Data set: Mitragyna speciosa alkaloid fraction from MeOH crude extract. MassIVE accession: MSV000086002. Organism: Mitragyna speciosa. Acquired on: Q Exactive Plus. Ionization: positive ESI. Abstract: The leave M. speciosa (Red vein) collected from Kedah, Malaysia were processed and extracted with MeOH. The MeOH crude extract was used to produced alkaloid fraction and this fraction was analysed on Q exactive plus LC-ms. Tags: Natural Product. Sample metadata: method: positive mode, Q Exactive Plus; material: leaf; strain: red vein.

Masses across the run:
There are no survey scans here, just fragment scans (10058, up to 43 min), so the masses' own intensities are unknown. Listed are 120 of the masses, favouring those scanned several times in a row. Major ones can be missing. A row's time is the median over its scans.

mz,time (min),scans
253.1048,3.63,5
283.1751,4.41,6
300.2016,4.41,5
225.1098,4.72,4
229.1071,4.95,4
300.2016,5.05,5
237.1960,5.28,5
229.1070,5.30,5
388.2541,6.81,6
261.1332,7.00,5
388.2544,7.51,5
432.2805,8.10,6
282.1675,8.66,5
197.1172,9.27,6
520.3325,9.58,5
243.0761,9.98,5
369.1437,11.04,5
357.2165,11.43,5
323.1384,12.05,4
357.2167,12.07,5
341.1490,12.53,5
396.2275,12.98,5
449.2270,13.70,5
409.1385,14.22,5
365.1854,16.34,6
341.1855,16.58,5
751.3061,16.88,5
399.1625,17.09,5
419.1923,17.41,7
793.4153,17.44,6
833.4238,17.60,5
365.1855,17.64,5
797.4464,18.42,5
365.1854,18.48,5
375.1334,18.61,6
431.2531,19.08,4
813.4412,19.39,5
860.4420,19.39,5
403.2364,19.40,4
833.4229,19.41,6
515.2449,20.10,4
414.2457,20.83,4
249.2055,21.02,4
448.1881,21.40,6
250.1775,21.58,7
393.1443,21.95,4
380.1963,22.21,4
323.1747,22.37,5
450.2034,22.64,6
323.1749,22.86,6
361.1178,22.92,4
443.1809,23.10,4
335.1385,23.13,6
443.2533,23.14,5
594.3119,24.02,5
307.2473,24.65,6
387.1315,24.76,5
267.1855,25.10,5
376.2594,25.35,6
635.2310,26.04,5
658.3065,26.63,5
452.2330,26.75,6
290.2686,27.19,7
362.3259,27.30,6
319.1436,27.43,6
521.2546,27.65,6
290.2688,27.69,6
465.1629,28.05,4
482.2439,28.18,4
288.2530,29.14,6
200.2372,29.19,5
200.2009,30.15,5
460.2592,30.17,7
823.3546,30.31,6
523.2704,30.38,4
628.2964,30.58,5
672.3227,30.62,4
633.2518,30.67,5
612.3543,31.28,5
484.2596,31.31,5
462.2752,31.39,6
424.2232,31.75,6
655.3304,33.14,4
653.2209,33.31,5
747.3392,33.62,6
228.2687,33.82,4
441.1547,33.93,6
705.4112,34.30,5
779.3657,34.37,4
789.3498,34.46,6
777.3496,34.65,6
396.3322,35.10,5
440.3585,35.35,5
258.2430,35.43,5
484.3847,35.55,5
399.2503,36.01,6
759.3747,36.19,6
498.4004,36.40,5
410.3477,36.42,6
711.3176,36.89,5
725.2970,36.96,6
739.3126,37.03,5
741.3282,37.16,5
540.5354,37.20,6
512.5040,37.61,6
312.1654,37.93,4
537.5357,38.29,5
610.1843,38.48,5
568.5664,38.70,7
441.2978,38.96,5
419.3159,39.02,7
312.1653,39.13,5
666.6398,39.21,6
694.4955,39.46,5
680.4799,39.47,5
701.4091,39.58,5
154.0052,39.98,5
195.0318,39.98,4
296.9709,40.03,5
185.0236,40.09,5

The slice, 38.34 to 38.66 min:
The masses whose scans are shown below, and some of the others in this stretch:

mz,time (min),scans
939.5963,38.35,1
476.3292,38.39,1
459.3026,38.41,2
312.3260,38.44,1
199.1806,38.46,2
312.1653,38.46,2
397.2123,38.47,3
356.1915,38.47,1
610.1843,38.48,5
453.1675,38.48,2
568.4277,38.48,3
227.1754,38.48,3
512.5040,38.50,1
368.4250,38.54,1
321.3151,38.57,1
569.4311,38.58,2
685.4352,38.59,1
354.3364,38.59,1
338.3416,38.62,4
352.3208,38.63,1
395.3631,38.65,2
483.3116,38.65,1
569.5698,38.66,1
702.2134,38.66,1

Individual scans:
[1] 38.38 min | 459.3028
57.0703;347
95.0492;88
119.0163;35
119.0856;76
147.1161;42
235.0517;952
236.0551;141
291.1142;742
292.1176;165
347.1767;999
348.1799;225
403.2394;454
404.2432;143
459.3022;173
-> Composition C28H44O3P+; not identified further. Estimated probability 0.98. Class: Benzene and substituted derivatives.
Peaks: 459.3022 precursor; 403.2394 C24H36O3P+ loss of C4H8; 347.1767 C20H28O3P+; 291.1142 C16H20O3P+; 235.0517 C12H12O3P+; 147.1161 C11H15+; 119.0856 C9H11+; 57.0703 C4H9+

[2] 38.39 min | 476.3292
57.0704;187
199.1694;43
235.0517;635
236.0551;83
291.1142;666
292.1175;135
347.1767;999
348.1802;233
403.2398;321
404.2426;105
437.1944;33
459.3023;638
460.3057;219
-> [M+NH4]+ of C28H43O3P; best candidate, uncertain: bis(2,4-ditert-butylphenyl) hydrogen phosphite, CC(C)(C)c1ccc(OP(O)Oc2ccc(C(C)(C)C)cc2C(C)(C)C)c(C(C)(C)C)c1. Estimated probability 0.58.
Peaks: 459.3023 C28H44O3P+ loss of NH3; 403.2398 C24H36O3P+ loss of C4H11N; 347.1767 C20H28O3P+; 291.1142 C16H20O3P+; 235.0517 C12H12O3P+; 57.0704 C4H9+
Structure candidates for C28H43O3P [M+NH4]+, most likely first: bis(2,4-ditert-butylphenyl) hydrogen phosphite, CC(C)(C)c1ccc(OP(O)Oc2ccc(C(C)(C)C)cc2C(C)(C)C)c(C(C)(C)C)c1 (58%); none of these (42%)

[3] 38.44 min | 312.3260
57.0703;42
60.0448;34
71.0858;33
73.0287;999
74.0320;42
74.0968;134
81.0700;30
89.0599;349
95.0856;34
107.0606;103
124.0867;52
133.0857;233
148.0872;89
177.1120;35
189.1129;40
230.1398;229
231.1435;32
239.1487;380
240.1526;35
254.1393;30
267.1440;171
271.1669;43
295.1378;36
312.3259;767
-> Tentative composition C20H42NO+. This spectrum alone may not be enough to confirm it. Much of the strong signal is not assigned to this ion.

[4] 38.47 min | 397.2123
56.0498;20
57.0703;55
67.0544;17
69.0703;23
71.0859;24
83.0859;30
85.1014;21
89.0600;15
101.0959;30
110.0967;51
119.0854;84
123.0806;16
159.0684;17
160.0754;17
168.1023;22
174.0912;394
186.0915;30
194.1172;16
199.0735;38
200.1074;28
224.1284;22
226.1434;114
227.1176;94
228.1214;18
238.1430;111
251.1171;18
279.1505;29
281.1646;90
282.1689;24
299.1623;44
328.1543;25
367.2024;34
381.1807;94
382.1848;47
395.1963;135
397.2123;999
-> C23H29N2O4+; most likely C23H28N2O4 as [M+H]+. No structure assigned. Estimated probability 0.91.
Peaks: 397.2123 precursor; 381.1807 C22H25N2O4+ loss of CH4; 367.2024 C22H27N2O3+ loss of CH2O; 328.1543 C19H22NO4+ loss of C4H7N; 281.1646 C18H21N2O+; 279.1505 C18H19N2O+; 251.1171 C16H15N2O+; 238.1430 C13H20NO3+; 227.1176 C14H15N2O+; 226.1434 C12H20NO3+; 224.1284 C12H18NO3+; 200.1074 C13H14NO+; 194.1172 C11H16NO2+; 186.0915 C12H12NO+; 174.0912 C11H12NO+; 168.1023 C9H14NO2+; 160.0754 C10H10NO+; 119.0854 C9H11+; 110.0967 C7H12N+; 101.0959 C6H13O+; 85.1014 C6H13+; 83.0859 C6H11+; 71.0859 C5H11+; 69.0703 C5H9+; 67.0544 C5H7+; 57.0703 C4H9+; 56.0498 C3H6N+
Structure candidates for C23H28N2O4 [M+H]+, most likely first: Paynantheine, C=CC1CN2CCc3c([nH]c4cccc(OC)c34)C2CC1C(=COC)C(=O)OC (31%); none of these (69%)

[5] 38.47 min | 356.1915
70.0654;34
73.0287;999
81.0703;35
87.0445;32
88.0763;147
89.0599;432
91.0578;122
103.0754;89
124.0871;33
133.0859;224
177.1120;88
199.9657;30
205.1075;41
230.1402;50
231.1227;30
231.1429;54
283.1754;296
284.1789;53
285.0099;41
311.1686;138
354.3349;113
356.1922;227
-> C14H30NO9+; most likely C14H26O9 as [M+NH4]+. No structure assigned. Estimated probability 0.77.
Peaks: 356.1922 precursor; 311.1686 C13H27O8+ loss of CH3NO; 283.1754 C12H27O7+ loss of C2H3NO2; 230.1402 C11H20NO4+; 205.1075 C9H17O5+; 177.1120 C8H17O4+; 133.0859 C6H13O3+; 103.0754 C5H11O2+; 89.0599 C4H9O2+; 73.0287 C3H5O2+
Structure candidates for C14H26O9 [M+NH4]+, most likely first: O=C(O)CCOCCOCCOCCOCCOCCC(=O)O (19%); O=COCCOCCOCCOCCOCCOCCOC=O (in silico) (14%); none of these (67%)

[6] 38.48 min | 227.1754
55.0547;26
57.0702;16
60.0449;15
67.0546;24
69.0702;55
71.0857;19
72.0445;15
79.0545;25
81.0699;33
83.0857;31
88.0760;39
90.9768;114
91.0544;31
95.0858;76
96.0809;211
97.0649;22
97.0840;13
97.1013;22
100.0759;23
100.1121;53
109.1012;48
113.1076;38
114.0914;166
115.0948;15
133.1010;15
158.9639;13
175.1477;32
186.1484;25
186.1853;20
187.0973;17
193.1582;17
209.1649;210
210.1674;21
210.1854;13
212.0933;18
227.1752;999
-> Tentative composition C12H23N2O2+. Estimated probability 0.69.
Peaks: 227.1752 precursor; 209.1649 C12H21N2O+ loss of H2O; 186.1484 C10H20NO2+ loss of C2H3N; 133.1010 C10H13+; 114.0914 C6H12NO+; 113.1076 C6H13N2+; 109.1012 C8H13+; 100.1121 C6H14N+; 100.0759 C5H10NO+; 97.1013 C7H13+; 97.0649 C6H9O+; 96.0809 C6H10N+; 95.0858 C7H11+; 91.0544 C7H7+; 88.0760 C4H10NO+; 83.0857 C6H11+; 81.0699 C6H9+; 79.0545 C6H7+; 72.0445 C3H6NO+; 71.0857 C5H11+; 69.0702 C5H9+; 67.0546 C5H7+; 60.0449 C2H6NO+; 57.0702 C4H9+; 55.0547 C4H7+

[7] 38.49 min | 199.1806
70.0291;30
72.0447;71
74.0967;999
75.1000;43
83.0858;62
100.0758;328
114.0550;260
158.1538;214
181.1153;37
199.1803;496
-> C11H23N2O+; most likely C11H22N2O as [M+H]+. No structure assigned. Estimated probability 0.92. Class: Organic carbonic acids and derivatives.
Peaks: 199.1803 precursor; 158.1538 C9H20NO+ loss of C2H3N; 100.0758 C5H10NO+ loss of C6H13N; 83.0858 C6H11+; 74.0967 C4H12N+; 72.0447 C3H6NO+
Structure candidates for C11H22N2O [M+H]+, most likely first: 3-cyclohexyl-1,1-diethylurea, CCN(CC)C(=O)NC1CCCCC1 (20%); none of these (80%)

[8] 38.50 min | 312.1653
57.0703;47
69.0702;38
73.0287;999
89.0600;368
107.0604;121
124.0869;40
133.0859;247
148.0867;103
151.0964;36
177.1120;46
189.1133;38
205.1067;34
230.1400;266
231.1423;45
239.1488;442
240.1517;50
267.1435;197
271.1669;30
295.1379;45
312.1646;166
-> Composition C12H26NO8+; not identified further. Estimated probability 0.91.
Peaks: 312.1646 precursor; 295.1379 C12H23O8+ loss of NH3; 267.1435 C11H23O7+ loss of CH3NO; 239.1488 C10H23O6+ loss of C2H3NO2; 230.1400 C11H20NO4+; 177.1120 C8H17O4+; 133.0859 C6H13O3+; 89.0600 C4H9O2+; 73.0287 C3H5O2+; 57.0703 C4H9+

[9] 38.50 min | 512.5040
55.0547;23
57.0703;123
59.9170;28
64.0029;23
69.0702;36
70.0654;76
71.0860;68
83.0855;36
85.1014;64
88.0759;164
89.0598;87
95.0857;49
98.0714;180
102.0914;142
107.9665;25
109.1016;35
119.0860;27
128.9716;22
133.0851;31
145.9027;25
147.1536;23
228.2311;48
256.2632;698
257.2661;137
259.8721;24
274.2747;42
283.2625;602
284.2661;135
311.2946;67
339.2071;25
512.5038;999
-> Composition C32H66NO3+; not identified further. Estimated probability 0.99.
Peaks: 512.5038 precursor; 311.2946 C20H39O2+; 283.2625 C18H35O2+; 274.2747 C16H36NO2+; 256.2632 C16H34NO+; 228.2311 C14H30NO+; 109.1016 C8H13+; 102.0914 C5H12NO+; 95.0857 C7H11+; 88.0759 C4H10NO+; 85.1014 C6H13+; 83.0855 C6H11+; 71.0860 C5H11+; 70.0654 C4H8N+; 69.0702 C5H9+; 57.0703 C4H9+

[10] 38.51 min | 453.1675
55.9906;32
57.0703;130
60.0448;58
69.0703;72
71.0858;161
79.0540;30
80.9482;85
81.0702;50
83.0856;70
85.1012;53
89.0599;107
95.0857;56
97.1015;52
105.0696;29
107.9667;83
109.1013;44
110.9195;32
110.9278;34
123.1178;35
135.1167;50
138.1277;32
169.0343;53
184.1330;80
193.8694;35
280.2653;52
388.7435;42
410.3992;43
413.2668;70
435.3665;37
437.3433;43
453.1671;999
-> Low-mass fragments fit 138.1277 C9H16N+, 135.1167 C10H15+, 123.1178 C9H15+, 109.1013 C8H13+, 105.0696 C8H9+, 97.1015 C7H13+, 95.0857 C7H11+, 89.0599 C4H9O2+, 85.1012 C6H13+, 83.0856 C6H11+, 81.0702 C6H9+, 79.0540 C6H7+, 71.0858 C5H11+, 69.0703 C5H9+, 60.0448 C2H6NO+, 57.0703 C4H9+. Commonly read as 89.0599 (polyethylene glycol unit), though other structures fit. No confident formula. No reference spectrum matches.

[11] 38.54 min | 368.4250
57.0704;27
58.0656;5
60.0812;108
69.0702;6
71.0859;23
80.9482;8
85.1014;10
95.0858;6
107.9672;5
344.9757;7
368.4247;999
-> Composition C25H54N+; not identified further. Estimated probability 0.99.
Peaks: 368.4247 precursor; 85.1014 C6H13+; 71.0859 C5H11+; 69.0702 C5H9+; 60.0812 C3H10N+; 58.0656 C3H8N+; 57.0704 C4H9+

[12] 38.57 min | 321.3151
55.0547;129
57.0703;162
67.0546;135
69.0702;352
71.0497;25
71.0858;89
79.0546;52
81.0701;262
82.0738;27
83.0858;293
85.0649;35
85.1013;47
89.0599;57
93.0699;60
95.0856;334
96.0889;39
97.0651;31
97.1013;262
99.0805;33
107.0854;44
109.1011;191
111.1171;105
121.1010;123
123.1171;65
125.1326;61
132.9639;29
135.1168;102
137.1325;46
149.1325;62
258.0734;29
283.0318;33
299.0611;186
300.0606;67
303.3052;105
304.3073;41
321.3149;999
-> Composition C22H41O+; not identified further. Estimated probability 1.00.
Peaks: 321.3149 precursor; 303.3052 C22H39+ loss of H2O; 149.1325 C11H17+; 137.1325 C10H17+; 135.1168 C10H15+; 125.1326 C9H17+; 123.1171 C9H15+; 121.1010 C9H13+; 111.1171 C8H15+; 109.1011 C8H13+; 107.0854 C8H11+; 99.0805 C6H11O+; 97.1013 C7H13+; 97.0651 C6H9O+; 95.0856 C7H11+; 93.0699 C7H9+; 85.1013 C6H13+; 85.0649 C5H9O+; 83.0858 C6H11+; 81.0701 C6H9+; 79.0546 C6H7+; 71.0858 C5H11+; 71.0497 C4H7O+; 69.0702 C5H9+; 67.0546 C5H7+; 57.0703 C4H9+; 55.0547 C4H7+

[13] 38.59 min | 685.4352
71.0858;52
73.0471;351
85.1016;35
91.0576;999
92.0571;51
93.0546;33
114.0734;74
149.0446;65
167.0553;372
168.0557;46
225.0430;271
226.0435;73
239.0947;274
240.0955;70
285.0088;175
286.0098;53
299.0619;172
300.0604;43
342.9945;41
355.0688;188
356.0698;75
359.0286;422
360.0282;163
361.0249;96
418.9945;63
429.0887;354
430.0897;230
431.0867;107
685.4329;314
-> Composition C42H63NaO4P+; not identified further. Another ion of the same compound would help confirm this. Much of the strong signal is not assigned to this ion.

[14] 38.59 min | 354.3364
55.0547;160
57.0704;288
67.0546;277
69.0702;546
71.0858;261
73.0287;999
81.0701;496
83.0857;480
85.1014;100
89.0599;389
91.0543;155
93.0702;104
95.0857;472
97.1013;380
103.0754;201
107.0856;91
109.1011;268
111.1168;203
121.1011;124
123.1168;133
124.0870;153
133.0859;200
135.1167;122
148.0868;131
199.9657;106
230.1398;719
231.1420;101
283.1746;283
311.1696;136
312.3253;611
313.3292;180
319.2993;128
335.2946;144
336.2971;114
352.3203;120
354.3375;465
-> Tentative composition C22H44NO2+. Estimated probability 0.85.
Peaks: 354.3375 precursor; 319.2993 C22H39O+ loss of H2O + NH3; 312.3253 C20H42NO+ loss of C2H2O; 135.1167 C10H15+; 123.1168 C9H15+; 121.1011 C9H13+; 111.1168 C8H15+; 109.1011 C8H13+; 107.0856 C8H11+; 103.0754 C5H11O2+; 97.1013 C7H13+; 95.0857 C7H11+; 93.0702 C7H9+; 91.0543 C7H7+; 85.1014 C6H13+; 83.0857 C6H11+; 81.0701 C6H9+; 73.0287 C3H5O2+; 71.0858 C5H11+; 69.0702 C5H9+; 67.0546 C5H7+; 57.0704 C4H9+; 55.0547 C4H7+

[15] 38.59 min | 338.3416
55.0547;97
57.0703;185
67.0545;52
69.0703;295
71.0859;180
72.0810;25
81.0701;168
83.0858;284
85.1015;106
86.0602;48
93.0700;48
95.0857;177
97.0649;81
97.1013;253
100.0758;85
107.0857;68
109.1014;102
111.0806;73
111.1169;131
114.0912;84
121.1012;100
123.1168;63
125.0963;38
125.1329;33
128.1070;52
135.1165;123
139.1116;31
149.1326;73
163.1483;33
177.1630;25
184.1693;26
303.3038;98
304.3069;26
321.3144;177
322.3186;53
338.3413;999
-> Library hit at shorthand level: FA 22:1 amide | C22H43NO | [M+H]+. Belongs to fatty acid amide.
Peaks: 338.3413 precursor; 321.3144 C22H41O+ loss of NH3; 303.3038 C22H39+ loss of H2O + NH3; 184.1693 C11H22NO+; 177.1630 C13H21+; 163.1483 C12H19+; 149.1326 C11H17+; 139.1116 C9H15O+; 135.1165 C10H15+; 128.1070 C7H14NO+; 125.1329 C9H17+; 125.0963 C8H13O+; 123.1168 C9H15+; 121.1012 C9H13+; 114.0912 C6H12NO+; 111.1169 C8H15+; 111.0806 C7H11O+; 109.1014 C8H13+; 107.0857 C8H11+; 100.0758 C5H10NO+; 97.1013 C7H13+; 97.0649 C6H9O+; 95.0857 C7H11+; 93.0700 C7H9+; 86.0602 C4H8NO+; 85.1015 C6H13+; 83.0858 C6H11+; 81.0701 C6H9+; 71.0859 C5H11+; 69.0703 C5H9+; 67.0545 C5H7+; 57.0703 C4H9+; 55.0547 C4H7+

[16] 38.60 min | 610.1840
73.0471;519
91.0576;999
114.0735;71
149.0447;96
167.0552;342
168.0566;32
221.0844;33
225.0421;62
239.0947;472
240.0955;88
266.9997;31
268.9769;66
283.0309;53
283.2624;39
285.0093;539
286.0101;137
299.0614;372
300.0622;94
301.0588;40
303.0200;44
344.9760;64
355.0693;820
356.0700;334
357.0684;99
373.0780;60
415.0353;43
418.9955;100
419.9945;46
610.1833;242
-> Likely siloxane background ion. Estimated probability 0.95.

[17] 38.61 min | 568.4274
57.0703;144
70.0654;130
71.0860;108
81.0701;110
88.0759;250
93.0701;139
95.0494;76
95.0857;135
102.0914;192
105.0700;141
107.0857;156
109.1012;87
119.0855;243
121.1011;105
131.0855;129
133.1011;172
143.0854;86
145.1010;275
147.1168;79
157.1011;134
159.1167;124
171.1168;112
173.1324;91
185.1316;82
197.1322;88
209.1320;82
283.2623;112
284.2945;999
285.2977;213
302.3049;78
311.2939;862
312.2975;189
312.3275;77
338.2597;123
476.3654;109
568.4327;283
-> Low-mass fragments fit 173.1324 C13H17+, 171.1168 C13H15+, 159.1167 C12H15+, 157.1011 C12H13+, 147.1168 C11H15+, 145.1010 C11H13+, 143.0854 C11H11+, 133.1011 C10H13+, 131.0855 C10H11+, 121.1011 C9H13+, 119.0855 C9H11+, 109.1012 C8H13+, 107.0857 C8H11+, 105.0700 C8H9+, 95.0857 C7H11+, 95.0494 C6H7O+, 93.0701 C7H9+, 88.0759 C4H10NO+, 81.0701 C6H9+, 71.0860 C5H11+, 70.0654 C4H8N+, 57.0703 C4H9+. No confident formula. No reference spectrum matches.

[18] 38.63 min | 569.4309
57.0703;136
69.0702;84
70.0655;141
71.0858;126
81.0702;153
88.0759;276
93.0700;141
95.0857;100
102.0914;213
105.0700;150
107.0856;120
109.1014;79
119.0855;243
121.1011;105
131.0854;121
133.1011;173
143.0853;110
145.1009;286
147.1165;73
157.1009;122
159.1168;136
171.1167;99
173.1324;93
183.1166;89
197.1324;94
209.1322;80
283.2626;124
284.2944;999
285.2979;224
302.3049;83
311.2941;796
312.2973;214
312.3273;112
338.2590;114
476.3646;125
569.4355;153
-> Low-mass fragments fit 173.1324 C13H17+, 171.1167 C13H15+, 159.1168 C12H15+, 157.1009 C12H13+, 147.1165 C11H15+, 145.1009 C11H13+, 143.0853 C11H11+, 133.1011 C10H13+, 131.0854 C10H11+, 121.1011 C9H13+, 119.0855 C9H11+, 109.1014 C8H13+, 107.0856 C8H11+, 105.0700 C8H9+, 95.0857 C7H11+, 93.0700 C7H9+, 88.0759 C4H10NO+, 81.0702 C6H9+, 71.0858 C5H11+, 70.0655 C4H8N+, 69.0702 C5H9+, 57.0703 C4H9+. Ranked ion formulas (unconfirmed): C35H57N2O4+ 0.20. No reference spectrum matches.

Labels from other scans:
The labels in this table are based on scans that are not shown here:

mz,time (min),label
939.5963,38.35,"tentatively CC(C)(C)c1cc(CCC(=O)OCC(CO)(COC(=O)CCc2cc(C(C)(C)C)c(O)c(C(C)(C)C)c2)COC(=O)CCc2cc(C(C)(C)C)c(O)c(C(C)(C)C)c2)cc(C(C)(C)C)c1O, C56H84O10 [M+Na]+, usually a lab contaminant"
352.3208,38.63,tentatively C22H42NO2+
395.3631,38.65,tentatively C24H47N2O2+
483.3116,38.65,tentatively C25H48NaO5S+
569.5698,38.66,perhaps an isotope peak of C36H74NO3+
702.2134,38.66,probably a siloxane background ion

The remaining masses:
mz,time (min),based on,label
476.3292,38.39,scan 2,"tentatively bis(2,4-ditert-butylphenyl) hydrogen phosphite, C28H43O3P [M+NH4]+, usually a lab contaminant"
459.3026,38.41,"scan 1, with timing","probably [M+H]+ of the molecule that gives 476.3292 (C28H43O3P), usually a lab contaminant"
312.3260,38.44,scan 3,tentatively C20H42NO+ (the spectrum may be mixed)
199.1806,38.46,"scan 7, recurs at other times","probably C11H22N2O [M+H]+ (perhaps background, or a peak's tail)"
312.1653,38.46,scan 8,C12H26NO8+
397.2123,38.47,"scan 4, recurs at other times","probably C23H28N2O4 [M+H]+ (perhaps background, or a peak's tail)"
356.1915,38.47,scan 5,probably C14H26O9 [M+NH4]+
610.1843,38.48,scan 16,probably a siloxane background ion
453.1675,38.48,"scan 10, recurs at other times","not assigned (perhaps background, or a peak's tail)"
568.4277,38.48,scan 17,not assigned
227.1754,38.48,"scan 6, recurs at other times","tentatively C12H23N2O2+ (perhaps background, or a peak's tail)"
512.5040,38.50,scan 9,C32H66NO3+
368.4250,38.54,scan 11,C25H54N+
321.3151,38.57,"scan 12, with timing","probably [M+H-NH3]+ of the molecule that gives 338.3416 (putatively FA 22:1 amide), usually a lab contaminant"
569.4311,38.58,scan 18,not assigned
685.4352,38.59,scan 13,probably C42H63NaO4P+ (the spectrum may be mixed)
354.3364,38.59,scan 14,tentatively C22H44NO2+
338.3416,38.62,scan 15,"putatively FA 22:1 amide, C22H43NO [M+H]+, usually a lab contaminant"

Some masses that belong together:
- At 38.39 min, 2 masses probably come from one molecule, tentatively bis(2,4-ditert-butylphenyl) hydrogen phosphite (C28H43O3P), usually a lab contaminant: 476.3292 [M+NH4]+ and 459.3026 [M+H]+.
- At 38.62 min, 2 masses probably come from one molecule, putatively FA 22:1 amide (C22H43NO), usually a lab contaminant: 338.3416 [M+H]+ and 321.3151 [M+H-NH3]+.